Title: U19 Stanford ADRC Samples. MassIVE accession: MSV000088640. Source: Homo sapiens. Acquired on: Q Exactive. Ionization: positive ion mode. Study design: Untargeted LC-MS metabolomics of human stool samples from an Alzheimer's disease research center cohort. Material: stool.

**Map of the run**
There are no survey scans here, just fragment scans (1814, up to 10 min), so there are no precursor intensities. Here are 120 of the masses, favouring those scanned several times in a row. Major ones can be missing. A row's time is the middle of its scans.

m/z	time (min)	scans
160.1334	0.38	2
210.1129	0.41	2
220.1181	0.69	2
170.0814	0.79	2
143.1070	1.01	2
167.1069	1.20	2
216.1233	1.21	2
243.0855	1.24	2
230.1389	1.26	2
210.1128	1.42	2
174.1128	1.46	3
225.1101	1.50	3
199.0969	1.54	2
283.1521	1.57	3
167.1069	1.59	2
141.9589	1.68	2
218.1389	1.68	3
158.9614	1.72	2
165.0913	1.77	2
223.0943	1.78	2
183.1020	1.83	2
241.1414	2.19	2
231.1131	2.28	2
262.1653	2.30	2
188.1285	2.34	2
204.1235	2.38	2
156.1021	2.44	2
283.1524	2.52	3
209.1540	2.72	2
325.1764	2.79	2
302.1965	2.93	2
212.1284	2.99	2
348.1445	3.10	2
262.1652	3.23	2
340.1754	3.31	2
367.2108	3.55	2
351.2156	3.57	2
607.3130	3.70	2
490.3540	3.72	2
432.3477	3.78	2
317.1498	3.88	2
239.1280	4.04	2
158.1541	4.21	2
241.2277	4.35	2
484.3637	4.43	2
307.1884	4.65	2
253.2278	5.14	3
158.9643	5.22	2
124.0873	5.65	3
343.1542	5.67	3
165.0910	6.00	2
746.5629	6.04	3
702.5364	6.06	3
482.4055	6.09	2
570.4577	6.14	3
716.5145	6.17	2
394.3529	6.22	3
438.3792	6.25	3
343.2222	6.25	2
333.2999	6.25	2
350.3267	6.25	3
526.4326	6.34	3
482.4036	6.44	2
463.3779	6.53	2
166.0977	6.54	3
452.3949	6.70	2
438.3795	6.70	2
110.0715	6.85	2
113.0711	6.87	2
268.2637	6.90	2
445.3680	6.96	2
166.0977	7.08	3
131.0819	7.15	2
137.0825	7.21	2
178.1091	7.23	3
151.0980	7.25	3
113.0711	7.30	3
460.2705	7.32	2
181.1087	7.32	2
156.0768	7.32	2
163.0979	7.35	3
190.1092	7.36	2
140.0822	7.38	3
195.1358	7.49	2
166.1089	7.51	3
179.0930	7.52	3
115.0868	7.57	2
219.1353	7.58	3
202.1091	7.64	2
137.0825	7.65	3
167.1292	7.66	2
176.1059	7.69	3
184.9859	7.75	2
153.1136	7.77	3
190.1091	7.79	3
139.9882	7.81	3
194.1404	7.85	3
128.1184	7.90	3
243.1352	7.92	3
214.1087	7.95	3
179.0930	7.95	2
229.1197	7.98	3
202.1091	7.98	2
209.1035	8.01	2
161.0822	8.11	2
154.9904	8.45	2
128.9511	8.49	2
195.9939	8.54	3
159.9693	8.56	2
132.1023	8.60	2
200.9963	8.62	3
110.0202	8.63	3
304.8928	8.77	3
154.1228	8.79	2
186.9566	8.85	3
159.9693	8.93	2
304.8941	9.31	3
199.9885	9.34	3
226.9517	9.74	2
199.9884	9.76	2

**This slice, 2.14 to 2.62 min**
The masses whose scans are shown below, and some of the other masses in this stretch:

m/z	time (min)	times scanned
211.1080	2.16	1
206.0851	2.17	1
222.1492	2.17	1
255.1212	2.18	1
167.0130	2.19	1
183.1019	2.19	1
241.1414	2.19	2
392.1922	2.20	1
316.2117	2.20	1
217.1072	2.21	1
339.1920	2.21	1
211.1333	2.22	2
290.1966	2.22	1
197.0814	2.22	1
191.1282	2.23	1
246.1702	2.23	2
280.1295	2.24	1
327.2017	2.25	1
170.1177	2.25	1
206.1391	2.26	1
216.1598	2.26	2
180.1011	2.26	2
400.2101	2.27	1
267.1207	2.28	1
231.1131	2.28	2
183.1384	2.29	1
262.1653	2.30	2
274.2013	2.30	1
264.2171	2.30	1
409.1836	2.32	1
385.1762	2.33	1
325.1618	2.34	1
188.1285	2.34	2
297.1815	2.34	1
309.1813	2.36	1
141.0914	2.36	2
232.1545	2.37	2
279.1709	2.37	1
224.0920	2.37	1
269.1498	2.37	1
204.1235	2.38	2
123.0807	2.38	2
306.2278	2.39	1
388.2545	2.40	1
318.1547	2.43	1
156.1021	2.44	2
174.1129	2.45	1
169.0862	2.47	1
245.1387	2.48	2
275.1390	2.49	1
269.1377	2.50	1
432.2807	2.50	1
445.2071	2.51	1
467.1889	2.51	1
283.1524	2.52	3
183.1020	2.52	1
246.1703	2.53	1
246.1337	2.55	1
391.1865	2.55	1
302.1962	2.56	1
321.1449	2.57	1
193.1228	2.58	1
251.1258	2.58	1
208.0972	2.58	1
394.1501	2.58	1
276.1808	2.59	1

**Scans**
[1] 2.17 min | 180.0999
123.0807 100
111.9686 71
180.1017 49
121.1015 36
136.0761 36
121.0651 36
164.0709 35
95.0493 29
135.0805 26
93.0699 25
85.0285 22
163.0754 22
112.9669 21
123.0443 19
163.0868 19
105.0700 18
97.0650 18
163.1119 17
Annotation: The ion is C8H15NNaO2+. Another ion of the same compound would help confirm this.

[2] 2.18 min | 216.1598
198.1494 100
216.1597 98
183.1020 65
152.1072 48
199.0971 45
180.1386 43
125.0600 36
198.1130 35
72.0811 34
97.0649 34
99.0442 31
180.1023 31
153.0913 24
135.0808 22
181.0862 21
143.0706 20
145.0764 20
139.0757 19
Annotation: Likely formula C11H21NO3 ([M+H]+, ion C11H22NO3+). Confidence 0.73.
Fragment ions: 216.1597 = C11H22NO3+ precursor; 198.1494 = C11H20NO2+; 180.1386 = C11H18NO+; 153.0913 = C9H13O2+; 152.1072 = C9H14NO+; 143.0706 = C7H11O3+; 139.0757 = C8H11O2+; 135.0808 = C9H11O+; 99.0442 = C5H7O2+; 97.0649 = C6H9O+; 72.0811 = C4H10N+

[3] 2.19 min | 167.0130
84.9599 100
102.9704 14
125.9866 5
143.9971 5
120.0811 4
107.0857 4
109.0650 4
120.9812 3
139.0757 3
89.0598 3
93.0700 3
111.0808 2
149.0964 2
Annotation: Likely inorganic or metal-containing ion. Confidence 0.80.

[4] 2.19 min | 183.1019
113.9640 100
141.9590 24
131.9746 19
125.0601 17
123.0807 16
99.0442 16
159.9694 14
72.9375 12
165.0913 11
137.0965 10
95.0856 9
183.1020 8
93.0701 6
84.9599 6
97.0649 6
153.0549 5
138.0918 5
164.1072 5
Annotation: Likely formula C10H14O3 ([M+H]+, ion C10H15O3+). Much of the strong signal is not assigned to this ion.

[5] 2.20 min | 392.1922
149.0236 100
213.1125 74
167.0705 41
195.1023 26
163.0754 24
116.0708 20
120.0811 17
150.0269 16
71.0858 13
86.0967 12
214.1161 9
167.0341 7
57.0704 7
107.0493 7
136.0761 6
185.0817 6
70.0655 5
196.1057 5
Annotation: Tentatively Dihydrosyringin, COc1cc(CCCO)cc(OC)c1OC1OC(CO)C(O)C(O)C1O or a related isomer (C17H26O9, [M+NH4]+). Confidence 0.51.
Chance of each structure for C17H26O9 [M+NH4]+: Dihydrosyringin, COc1cc(CCCO)cc(OC)c1OC1OC(CO)C(O)C(O)C1O, p=0.29; something else, p=0.71
Fragment ions: 213.1125 = C11H17O4+; 195.1023 = C11H15O3+; 185.0817 = C9H13O4+; 167.0705 = C9H11O3+; 167.0341 = C8H7O4+; 163.0754 = C10H11O2+; 149.0236 = C8H5O3+; 107.0493 = C7H7O+; 71.0858 = C5H11+; 57.0704 = C4H9+

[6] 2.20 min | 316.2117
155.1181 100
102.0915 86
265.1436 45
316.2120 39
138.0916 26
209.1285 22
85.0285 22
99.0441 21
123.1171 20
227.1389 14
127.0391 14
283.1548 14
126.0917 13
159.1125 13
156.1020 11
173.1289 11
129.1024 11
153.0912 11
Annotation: Tentative composition C16H30NO5+. This scan alone may not settle the call.

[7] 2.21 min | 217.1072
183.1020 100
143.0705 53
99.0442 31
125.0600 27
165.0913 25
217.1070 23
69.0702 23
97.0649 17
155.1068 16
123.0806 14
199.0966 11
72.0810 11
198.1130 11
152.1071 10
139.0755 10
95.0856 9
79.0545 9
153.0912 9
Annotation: Likely formula C10H16O5 ([M+H]+, ion C10H17O5+). Confidence 0.80.
Fragment ions: 217.1070 = C10H17O5+ precursor; 199.0966 = C10H15O4+; 155.1068 = C9H15O2+; 153.0912 = C9H13O2+; 143.0705 = C7H11O3+; 139.0755 = C8H11O2+; 125.0600 = C7H9O2+; 123.0806 = C8H11O+; 99.0442 = C5H7O2+; 97.0649 = C6H9O+; 95.0856 = C7H11+; 79.0545 = C6H7+; 69.0702 = C5H9+

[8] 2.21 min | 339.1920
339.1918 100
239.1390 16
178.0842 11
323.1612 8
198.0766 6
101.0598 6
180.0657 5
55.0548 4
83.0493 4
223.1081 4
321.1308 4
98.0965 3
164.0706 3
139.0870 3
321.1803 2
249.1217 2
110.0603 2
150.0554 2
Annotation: Tentative composition C17H27N2O5+. Confidence 0.60.
Fragment ions: 339.1918 = C17H27N2O5+ precursor; 323.1612 = C16H23N2O5+; 321.1803 = C17H25N2O4+; 239.1390 = C12H19N2O3+; 223.1081 = C11H15N2O3+; 198.0766 = C9H12NO4+; 180.0657 = C9H10NO3+; 164.0706 = C9H10NO2+; 150.0554 = C8H8NO2+; 139.0870 = C7H11N2O+; 110.0603 = C6H8NO+; 101.0598 = C5H9O2+; 98.0965 = C6H12N+; 83.0493 = C5H7O+; 55.0548 = C4H7+

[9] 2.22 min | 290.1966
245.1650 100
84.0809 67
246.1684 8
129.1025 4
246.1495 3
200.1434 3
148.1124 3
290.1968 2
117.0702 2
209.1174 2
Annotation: Tentative composition C14H28NO5+. This scan alone may not settle the call. Much of the strong signal is not assigned to this ion.

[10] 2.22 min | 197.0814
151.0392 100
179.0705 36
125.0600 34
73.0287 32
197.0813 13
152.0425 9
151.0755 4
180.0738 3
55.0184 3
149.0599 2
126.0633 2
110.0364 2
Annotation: Tentatively beta-Hydroxypropiovanillone, COc1cc(C(=O)CCO)ccc1O (C10H12O4, [M+H]+). Confidence 0.57.
Chance of each structure for C10H12O4 [M+H]+: beta-Hydroxypropiovanillone, COc1cc(C(=O)CCO)ccc1O, p=0.57; 3-hydroxy-1-(3-hydroxy-4-methoxyphenyl)propan-1-one, COc1ccc(C(=O)CCO)cc1O, p=0.03; something else, p=0.40
Fragment ions: 197.0813 = C10H13O4+ precursor; 179.0705 = C10H11O3+; 151.0755 = C9H11O2+; 151.0392 = C8H7O3+; 125.0600 = C7H9O2+; 73.0287 = C3H5O2+

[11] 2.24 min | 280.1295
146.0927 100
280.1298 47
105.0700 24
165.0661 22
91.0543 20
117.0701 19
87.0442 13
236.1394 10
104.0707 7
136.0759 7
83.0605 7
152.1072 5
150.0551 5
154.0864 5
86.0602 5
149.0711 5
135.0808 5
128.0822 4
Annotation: Formula candidates: C13H18N3O4+ 0.77. The first would be C13H17N3O4 as [M+H]+. Under C13H18N3O4+: fragment formulas: 236.1394 C12H18N3O2+, 165.0661 C8H9N2O2+, 154.0864 C8H12NO2+, 152.1072 C9H14NO+, 150.0551 C8H8NO2+, 149.0711 C8H9N2O+, 146.0927 C5H12N3O2+, 136.0759 C8H10NO+, 135.0808 C9H11O+, 128.0822 C5H10N3O+, 117.0701 C9H9+, 105.0700 C8H9+, 104.0707 C4H10NO2+, 91.0543 C7H7+, 87.0442 C4H7O2+, 86.0602 C4H8NO+, 83.0605 C4H7N2+. Losses from the precursor: CO2 to 236.1394.

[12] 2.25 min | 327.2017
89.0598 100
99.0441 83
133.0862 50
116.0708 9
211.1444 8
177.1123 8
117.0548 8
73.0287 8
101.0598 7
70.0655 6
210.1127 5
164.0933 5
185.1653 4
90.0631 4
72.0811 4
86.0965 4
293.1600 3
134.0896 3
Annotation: [M+H]+ of C14H30O8; probably heptaethylene glycol, OCCOCCOCCOCCOCCOCCOCCO or a near isomer. Confidence 0.77.
Chance of each structure for C14H30O8 [M+H]+: heptaethylene glycol, OCCOCCOCCOCCOCCOCCOCCO, p=0.48; something else, p=0.52
Fragment ions: 177.1123 = C8H17O4+; 133.0862 = C6H13O3+; 117.0548 = C5H9O3+; 101.0598 = C5H9O2+; 99.0441 = C5H7O2+; 89.0598 = C4H9O2+; 73.0287 = C3H5O2+

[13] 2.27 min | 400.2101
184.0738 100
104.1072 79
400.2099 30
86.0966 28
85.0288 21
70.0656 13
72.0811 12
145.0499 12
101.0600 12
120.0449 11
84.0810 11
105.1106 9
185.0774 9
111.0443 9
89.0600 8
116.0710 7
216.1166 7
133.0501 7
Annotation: Likely formula C16H34NO8P ([M+H]+, ion C16H35NO8P+). Confidence 0.85.
Fragment ions: 400.2099 = C16H35NO8P+ precursor; 184.0738 = C5H15NO4P+; 145.0499 = C6H9O4+; 133.0501 = C5H9O4+; 120.0449 = C7H6NO+; 116.0710 = C5H10NO2+; 111.0443 = C6H7O2+; 104.1072 = C5H14NO+; 101.0600 = C5H9O2+; 89.0600 = C4H9O2+; 86.0966 = C5H12N+; 85.0288 = C4H5O2+; 84.0810 = C5H10N+; 72.0811 = C4H10N+; 70.0656 = C4H8N+

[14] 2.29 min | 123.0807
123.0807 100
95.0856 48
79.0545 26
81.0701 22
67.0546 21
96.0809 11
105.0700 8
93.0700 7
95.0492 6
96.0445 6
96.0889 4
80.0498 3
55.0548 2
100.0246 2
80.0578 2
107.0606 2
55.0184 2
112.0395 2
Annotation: Likely formula C8H10O ([M+H]+, ion C8H11O+). Confidence 0.83.
Fragment ions: 123.0807 = C8H11O+ precursor; 105.0700 = C8H9+; 95.0856 = C7H11+; 95.0492 = C6H7O+; 93.0700 = C7H9+; 81.0701 = C6H9+; 79.0545 = C6H7+; 67.0546 = C5H7+; 55.0548 = C4H7+

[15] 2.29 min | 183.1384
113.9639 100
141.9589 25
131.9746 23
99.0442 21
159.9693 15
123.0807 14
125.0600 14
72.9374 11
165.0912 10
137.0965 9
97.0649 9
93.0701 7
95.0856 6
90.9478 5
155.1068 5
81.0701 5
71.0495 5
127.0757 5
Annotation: Tentative composition C11H19O2+. Another ion of the same compound would help confirm this. Much of the strong signal is not assigned to this ion.

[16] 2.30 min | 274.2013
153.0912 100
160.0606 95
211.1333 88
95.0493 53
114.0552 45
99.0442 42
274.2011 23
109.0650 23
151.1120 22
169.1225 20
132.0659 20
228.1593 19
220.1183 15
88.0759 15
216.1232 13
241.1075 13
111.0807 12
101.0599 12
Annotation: Tentative composition C14H28NO4+. This scan alone may not settle the call. Confidence 0.79.
Fragment ions: 274.2011 = C14H28NO4+ precursor; 228.1593 = C12H22NO3+; 216.1232 = C10H18NO4+; 211.1333 = C12H19O3+; 169.1225 = C10H17O2+; 160.0606 = C6H10NO4+; 132.0659 = C5H10NO3+; 114.0552 = C5H8NO2+; 111.0807 = C7H11O+; 109.0650 = C7H9O+; 101.0599 = C5H9O2+; 99.0442 = C5H7O2+; 95.0493 = C6H7O+; 88.0759 = C4H10NO+

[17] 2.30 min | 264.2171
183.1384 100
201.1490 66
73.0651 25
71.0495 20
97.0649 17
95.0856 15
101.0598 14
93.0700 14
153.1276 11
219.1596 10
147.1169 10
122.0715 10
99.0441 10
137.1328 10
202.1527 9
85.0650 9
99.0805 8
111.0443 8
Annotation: Likely formula C13H26O4 ([M+NH4]+, ion C13H30NO4+). Confidence 0.73.
Fragment ions: 219.1596 = C11H23O4+; 201.1490 = C11H21O3+; 183.1384 = C11H19O2+; 153.1276 = C10H17O+; 147.1169 = C11H15+; 137.1328 = C10H17+; 111.0443 = C6H7O2+; 101.0598 = C5H9O2+; 99.0805 = C6H11O+; 99.0441 = C5H7O2+; 97.0649 = C6H9O+; 95.0856 = C7H11+; 93.0700 = C7H9+; 85.0650 = C5H9O+; 73.0651 = C4H9O+; 71.0495 = C4H7O+

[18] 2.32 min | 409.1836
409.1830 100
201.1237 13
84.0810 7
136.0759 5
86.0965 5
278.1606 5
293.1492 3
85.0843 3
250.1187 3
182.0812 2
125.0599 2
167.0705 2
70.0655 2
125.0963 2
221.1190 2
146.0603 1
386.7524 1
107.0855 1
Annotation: Low-mass fragments fit 136.0759 C8H10NO+, 125.0963 C8H13O+, 125.0599 C7H9O2+, 107.0855 C8H11+, 86.0965 C5H12N+, 84.0810 C5H10N+, 70.0655 C4H8N+. Often a marker: 136.0759 (tyrosine immonium), 86.0965 (leucine or isoleucine immonium), 84.0810 (lysine or pipecolate immonium); isomers are possible.

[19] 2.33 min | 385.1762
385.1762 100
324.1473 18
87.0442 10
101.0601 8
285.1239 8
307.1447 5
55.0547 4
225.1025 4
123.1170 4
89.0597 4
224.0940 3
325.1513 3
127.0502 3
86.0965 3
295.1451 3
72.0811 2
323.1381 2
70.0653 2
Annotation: Tentative composition C21H25N2O5+. This scan alone may not settle the call. Confidence 0.78.
Fragment ions: 385.1762 = C21H25N2O5+ precursor; 324.1473 = C19H20N2O3+•; 323.1381 = C19H19N2O3+; 307.1447 = C19H19N2O2+; 295.1451 = C18H19N2O2+; 285.1239 = C16H17N2O3+; 225.1025 = C14H13N2O+; 224.0940 = C14H12N2O+•; 127.0502 = C5H7N2O2+; 123.1170 = C9H15+; 101.0601 = C5H9O2+; 87.0442 = C4H7O2+; 86.0965 = C5H12N+; 72.0811 = C4H10N+; 70.0653 = C4H8N+; 55.0547 = C4H7+

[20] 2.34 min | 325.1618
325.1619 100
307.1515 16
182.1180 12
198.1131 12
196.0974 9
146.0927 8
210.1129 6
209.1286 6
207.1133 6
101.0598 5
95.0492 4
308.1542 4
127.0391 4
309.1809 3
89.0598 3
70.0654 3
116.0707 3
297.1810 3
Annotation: Formula candidates: C13H21N6O4+ 0.72; C12H25N2O8+ 0.23. The first would be C13H20N6O4 as [M+H]+. Under C13H21N6O4+: assigned product ions: 307.1515 C13H19N6O3+, 209.1286 C11H17N2O2+, 207.1133 C11H15N2O2+, 198.1131 C10H16NO3+, 196.0974 C10H14NO3+, 182.1180 C10H16NO2+, 146.0927 C5H12N3O2+, 127.0391 C6H7O3+, 116.0707 C5H10NO2+, 101.0598 C5H9O2+, 95.0492 C6H7O+, 89.0598 C4H9O2+, 70.0654 C4H8N+. Losses from the precursor: H2O to 307.1515.

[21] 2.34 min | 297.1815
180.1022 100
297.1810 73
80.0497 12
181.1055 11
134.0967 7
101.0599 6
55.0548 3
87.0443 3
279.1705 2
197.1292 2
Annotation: Tentative composition C15H25N2O4+. This scan alone may not settle the call. Confidence 0.74.
Fragment ions: 297.1810 = C15H25N2O4+ precursor; 180.1022 = C10H14NO2+; 134.0967 = C9H12N+; 101.0599 = C5H9O2+; 80.0497 = C5H6N+

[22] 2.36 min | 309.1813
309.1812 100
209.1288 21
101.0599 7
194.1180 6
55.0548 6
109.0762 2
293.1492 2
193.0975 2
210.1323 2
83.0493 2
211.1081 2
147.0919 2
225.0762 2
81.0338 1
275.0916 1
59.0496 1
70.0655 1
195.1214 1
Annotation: Tentative composition C16H25N2O4+. Confidence 0.58.
Fragment ions: 309.1812 = C16H25N2O4+ precursor; 293.1492 = C15H21N2O4+; 211.1081 = C10H15N2O3+; 209.1288 = C11H17N2O2+; 194.1180 = C11H16NO2+; 193.0975 = C10H13N2O2+; 147.0919 = C9H11N2+; 109.0762 = C6H9N2+; 101.0599 = C5H9O2+; 83.0493 = C5H7O+; 81.0338 = C5H5O+; 70.0655 = C4H8N+; 59.0496 = C3H7O+; 55.0548 = C4H7+

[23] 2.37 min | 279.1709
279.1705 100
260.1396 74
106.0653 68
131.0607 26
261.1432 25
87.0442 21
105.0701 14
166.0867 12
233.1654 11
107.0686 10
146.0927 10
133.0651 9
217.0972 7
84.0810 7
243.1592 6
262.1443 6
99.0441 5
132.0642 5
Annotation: Tentative composition C15H23N2O3+. This scan alone may not settle the call. Confidence 0.80.
Fragment ions: 279.1705 = C15H23N2O3+ precursor; 233.1654 = C14H21N2O+; 217.0972 = C12H13N2O2+; 166.0867 = C9H12NO2+; 133.0651 = C9H9O+; 131.0607 = C8H7N2+; 106.0653 = C7H8N+; 105.0701 = C8H9+; 99.0441 = C5H7O2+; 87.0442 = C4H7O2+; 84.0810 = C5H10N+

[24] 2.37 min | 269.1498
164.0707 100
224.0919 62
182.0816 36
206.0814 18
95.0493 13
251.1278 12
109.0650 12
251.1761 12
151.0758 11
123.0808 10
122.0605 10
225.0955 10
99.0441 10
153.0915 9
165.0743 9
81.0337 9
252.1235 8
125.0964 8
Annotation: Likely formula C13H17NO4 ([M+NH4]+, ion C13H21N2O4+). Confidence 0.84.
Fragment ions: 252.1235 = C13H18NO4+; 224.0919 = C11H14NO4+; 206.0814 = C11H12NO3+; 182.0816 = C9H12NO3+; 164.0707 = C9H10NO2+; 153.0915 = C9H13O2+; 151.0758 = C9H11O2+; 125.0964 = C8H13O+; 123.0808 = C8H11O+; 122.0605 = C7H8NO+; 109.0650 = C7H9O+; 99.0441 = C5H7O2+; 95.0493 = C6H7O+; 81.0337 = C5H5O+

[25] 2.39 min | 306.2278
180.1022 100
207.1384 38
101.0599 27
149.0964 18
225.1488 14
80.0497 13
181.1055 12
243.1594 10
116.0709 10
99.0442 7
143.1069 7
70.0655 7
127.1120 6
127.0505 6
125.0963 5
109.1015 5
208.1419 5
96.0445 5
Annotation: Tentative composition C15H32NO5+. This scan alone may not settle the call.

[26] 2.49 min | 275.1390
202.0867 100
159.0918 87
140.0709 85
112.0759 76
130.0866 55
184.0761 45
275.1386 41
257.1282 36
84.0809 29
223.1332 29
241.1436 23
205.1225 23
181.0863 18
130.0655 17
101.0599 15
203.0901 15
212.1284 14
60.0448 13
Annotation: Level 4: C15H18N2O3 | [M+H]+.
Fragment ions: 275.1386 = C15H19N2O3+ precursor; 257.1282 = C15H17N2O2+; 205.1225 = C13H17O2+; 202.0867 = C12H12NO2+; 184.0761 = C12H10NO+; 181.0863 = C10H13O3+; 159.0918 = C10H11N2+; 140.0709 = C7H10NO2+; 130.0866 = C6H12NO2+; 130.0655 = C9H8N+; 112.0759 = C6H10NO+; 101.0599 = C5H9O2+; 84.0809 = C5H10N+; 60.0448 = C2H6NO+

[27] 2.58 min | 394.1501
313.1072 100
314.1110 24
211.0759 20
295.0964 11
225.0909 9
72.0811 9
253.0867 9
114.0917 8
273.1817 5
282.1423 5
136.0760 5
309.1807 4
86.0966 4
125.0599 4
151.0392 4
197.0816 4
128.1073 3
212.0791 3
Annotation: Likely formula C19H20O8 ([M+NH4]+, ion C19H24NO8+). Confidence 0.88.
Fragment ions: 313.1072 = C18H17O5+; 295.0964 = C18H15O4+; 253.0867 = C16H13O3+; 225.0909 = C15H13O2+; 211.0759 = C14H11O2+; 125.0599 = C7H9O2+

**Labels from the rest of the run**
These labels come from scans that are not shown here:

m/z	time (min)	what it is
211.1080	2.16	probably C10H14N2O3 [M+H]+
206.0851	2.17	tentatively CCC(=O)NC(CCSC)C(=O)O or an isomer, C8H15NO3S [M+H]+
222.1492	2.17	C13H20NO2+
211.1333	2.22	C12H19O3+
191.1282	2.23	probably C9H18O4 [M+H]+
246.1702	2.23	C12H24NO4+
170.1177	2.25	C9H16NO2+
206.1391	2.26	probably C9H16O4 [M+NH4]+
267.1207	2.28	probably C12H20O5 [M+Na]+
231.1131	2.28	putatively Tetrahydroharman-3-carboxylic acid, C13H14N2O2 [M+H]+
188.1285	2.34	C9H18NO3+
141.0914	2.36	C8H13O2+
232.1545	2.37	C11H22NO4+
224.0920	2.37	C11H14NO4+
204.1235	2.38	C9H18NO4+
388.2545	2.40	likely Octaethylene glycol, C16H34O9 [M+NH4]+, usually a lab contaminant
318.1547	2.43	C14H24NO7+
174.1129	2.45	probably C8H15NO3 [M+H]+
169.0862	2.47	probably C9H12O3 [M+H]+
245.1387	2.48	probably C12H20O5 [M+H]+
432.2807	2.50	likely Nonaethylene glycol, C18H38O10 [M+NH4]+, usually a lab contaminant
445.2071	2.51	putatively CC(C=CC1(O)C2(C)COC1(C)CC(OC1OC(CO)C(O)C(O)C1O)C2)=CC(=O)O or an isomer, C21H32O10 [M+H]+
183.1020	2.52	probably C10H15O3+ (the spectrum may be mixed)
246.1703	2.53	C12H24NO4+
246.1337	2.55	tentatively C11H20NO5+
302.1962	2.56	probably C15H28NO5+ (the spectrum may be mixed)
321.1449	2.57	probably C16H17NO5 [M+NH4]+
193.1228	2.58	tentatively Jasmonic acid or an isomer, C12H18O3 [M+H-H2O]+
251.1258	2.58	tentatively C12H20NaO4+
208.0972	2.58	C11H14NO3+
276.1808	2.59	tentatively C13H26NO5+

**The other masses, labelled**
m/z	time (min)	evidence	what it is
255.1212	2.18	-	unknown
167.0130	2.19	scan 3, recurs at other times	probably an inorganic or metal-containing ion (perhaps background, or a peak's tail)
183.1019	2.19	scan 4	probably C10H14O3 [M+H]+ (the spectrum may be mixed)
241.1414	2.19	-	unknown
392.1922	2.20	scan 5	tentatively Dihydrosyringin or an isomer, C17H26O9 [M+NH4]+
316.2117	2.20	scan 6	tentatively C16H30NO5+
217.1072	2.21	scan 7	probably C10H16O5 [M+H]+
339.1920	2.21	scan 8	tentatively C17H27N2O5+
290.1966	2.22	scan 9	tentatively C14H28NO5+ (the spectrum may be mixed)
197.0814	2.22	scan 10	tentatively beta-Hydroxypropiovanillone, C10H12O4 [M+H]+
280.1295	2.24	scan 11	unknown
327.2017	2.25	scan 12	likely heptaethylene glycol or an isomer, C14H30O8 [M+H]+, usually a lab contaminant
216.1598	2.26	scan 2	probably C11H21NO3 [M+H]+
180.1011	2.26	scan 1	probably C8H15NNaO2+
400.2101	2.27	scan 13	probably C16H34NO8P [M+H]+
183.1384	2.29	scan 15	tentatively C11H19O2+ (the spectrum may be mixed)
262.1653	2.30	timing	probably [M+NH4]+ of the molecule that gives 267.1207 (C12H20O5)
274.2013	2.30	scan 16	tentatively C14H28NO4+
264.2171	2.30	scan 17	probably C13H26O4 [M+NH4]+
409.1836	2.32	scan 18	unknown
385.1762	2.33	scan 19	tentatively C21H25N2O5+
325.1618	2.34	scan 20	unknown
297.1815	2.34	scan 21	tentatively C15H25N2O4+
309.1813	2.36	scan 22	tentatively C16H25N2O4+
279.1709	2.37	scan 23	tentatively C15H23N2O3+
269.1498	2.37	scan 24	probably C13H17NO4 [M+NH4]+
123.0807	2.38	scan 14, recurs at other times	probably C8H10O [M+H]+ (perhaps background, or a peak's tail)
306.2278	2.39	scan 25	tentatively C15H32NO5+
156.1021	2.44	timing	probably [M+H-H2O]+ of the molecule that gives 174.1129 (C8H15NO3)
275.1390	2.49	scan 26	probably C15H18N2O3 [M+H]+
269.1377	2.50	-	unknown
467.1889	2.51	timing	probably [M+Na]+ of the molecule that gives 445.2071 (C21H32O10)
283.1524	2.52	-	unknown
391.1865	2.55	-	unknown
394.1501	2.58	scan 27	probably C19H20O8 [M+NH4]+

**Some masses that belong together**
- At 2.28 min, 2 masses probably come from one molecule, C12H20O5: 267.1207 [M+Na]+ and 262.1653 [M+NH4]+.
- At 2.45 min, 2 masses probably come from one molecule, C8H15NO3: 174.1129 [M+H]+ and 156.1021 [M+H-H2O]+.
- At 2.51 min, 2 masses probably come from one molecule, putatively CC(C=CC1(O)C2(C)COC1(C)CC(OC1OC(CO)C(O)C(O)C1O)C2)=CC(=O)O or an isomer (C21H32O10): 445.2071 [M+H]+ and 467.1889 [M+Na]+.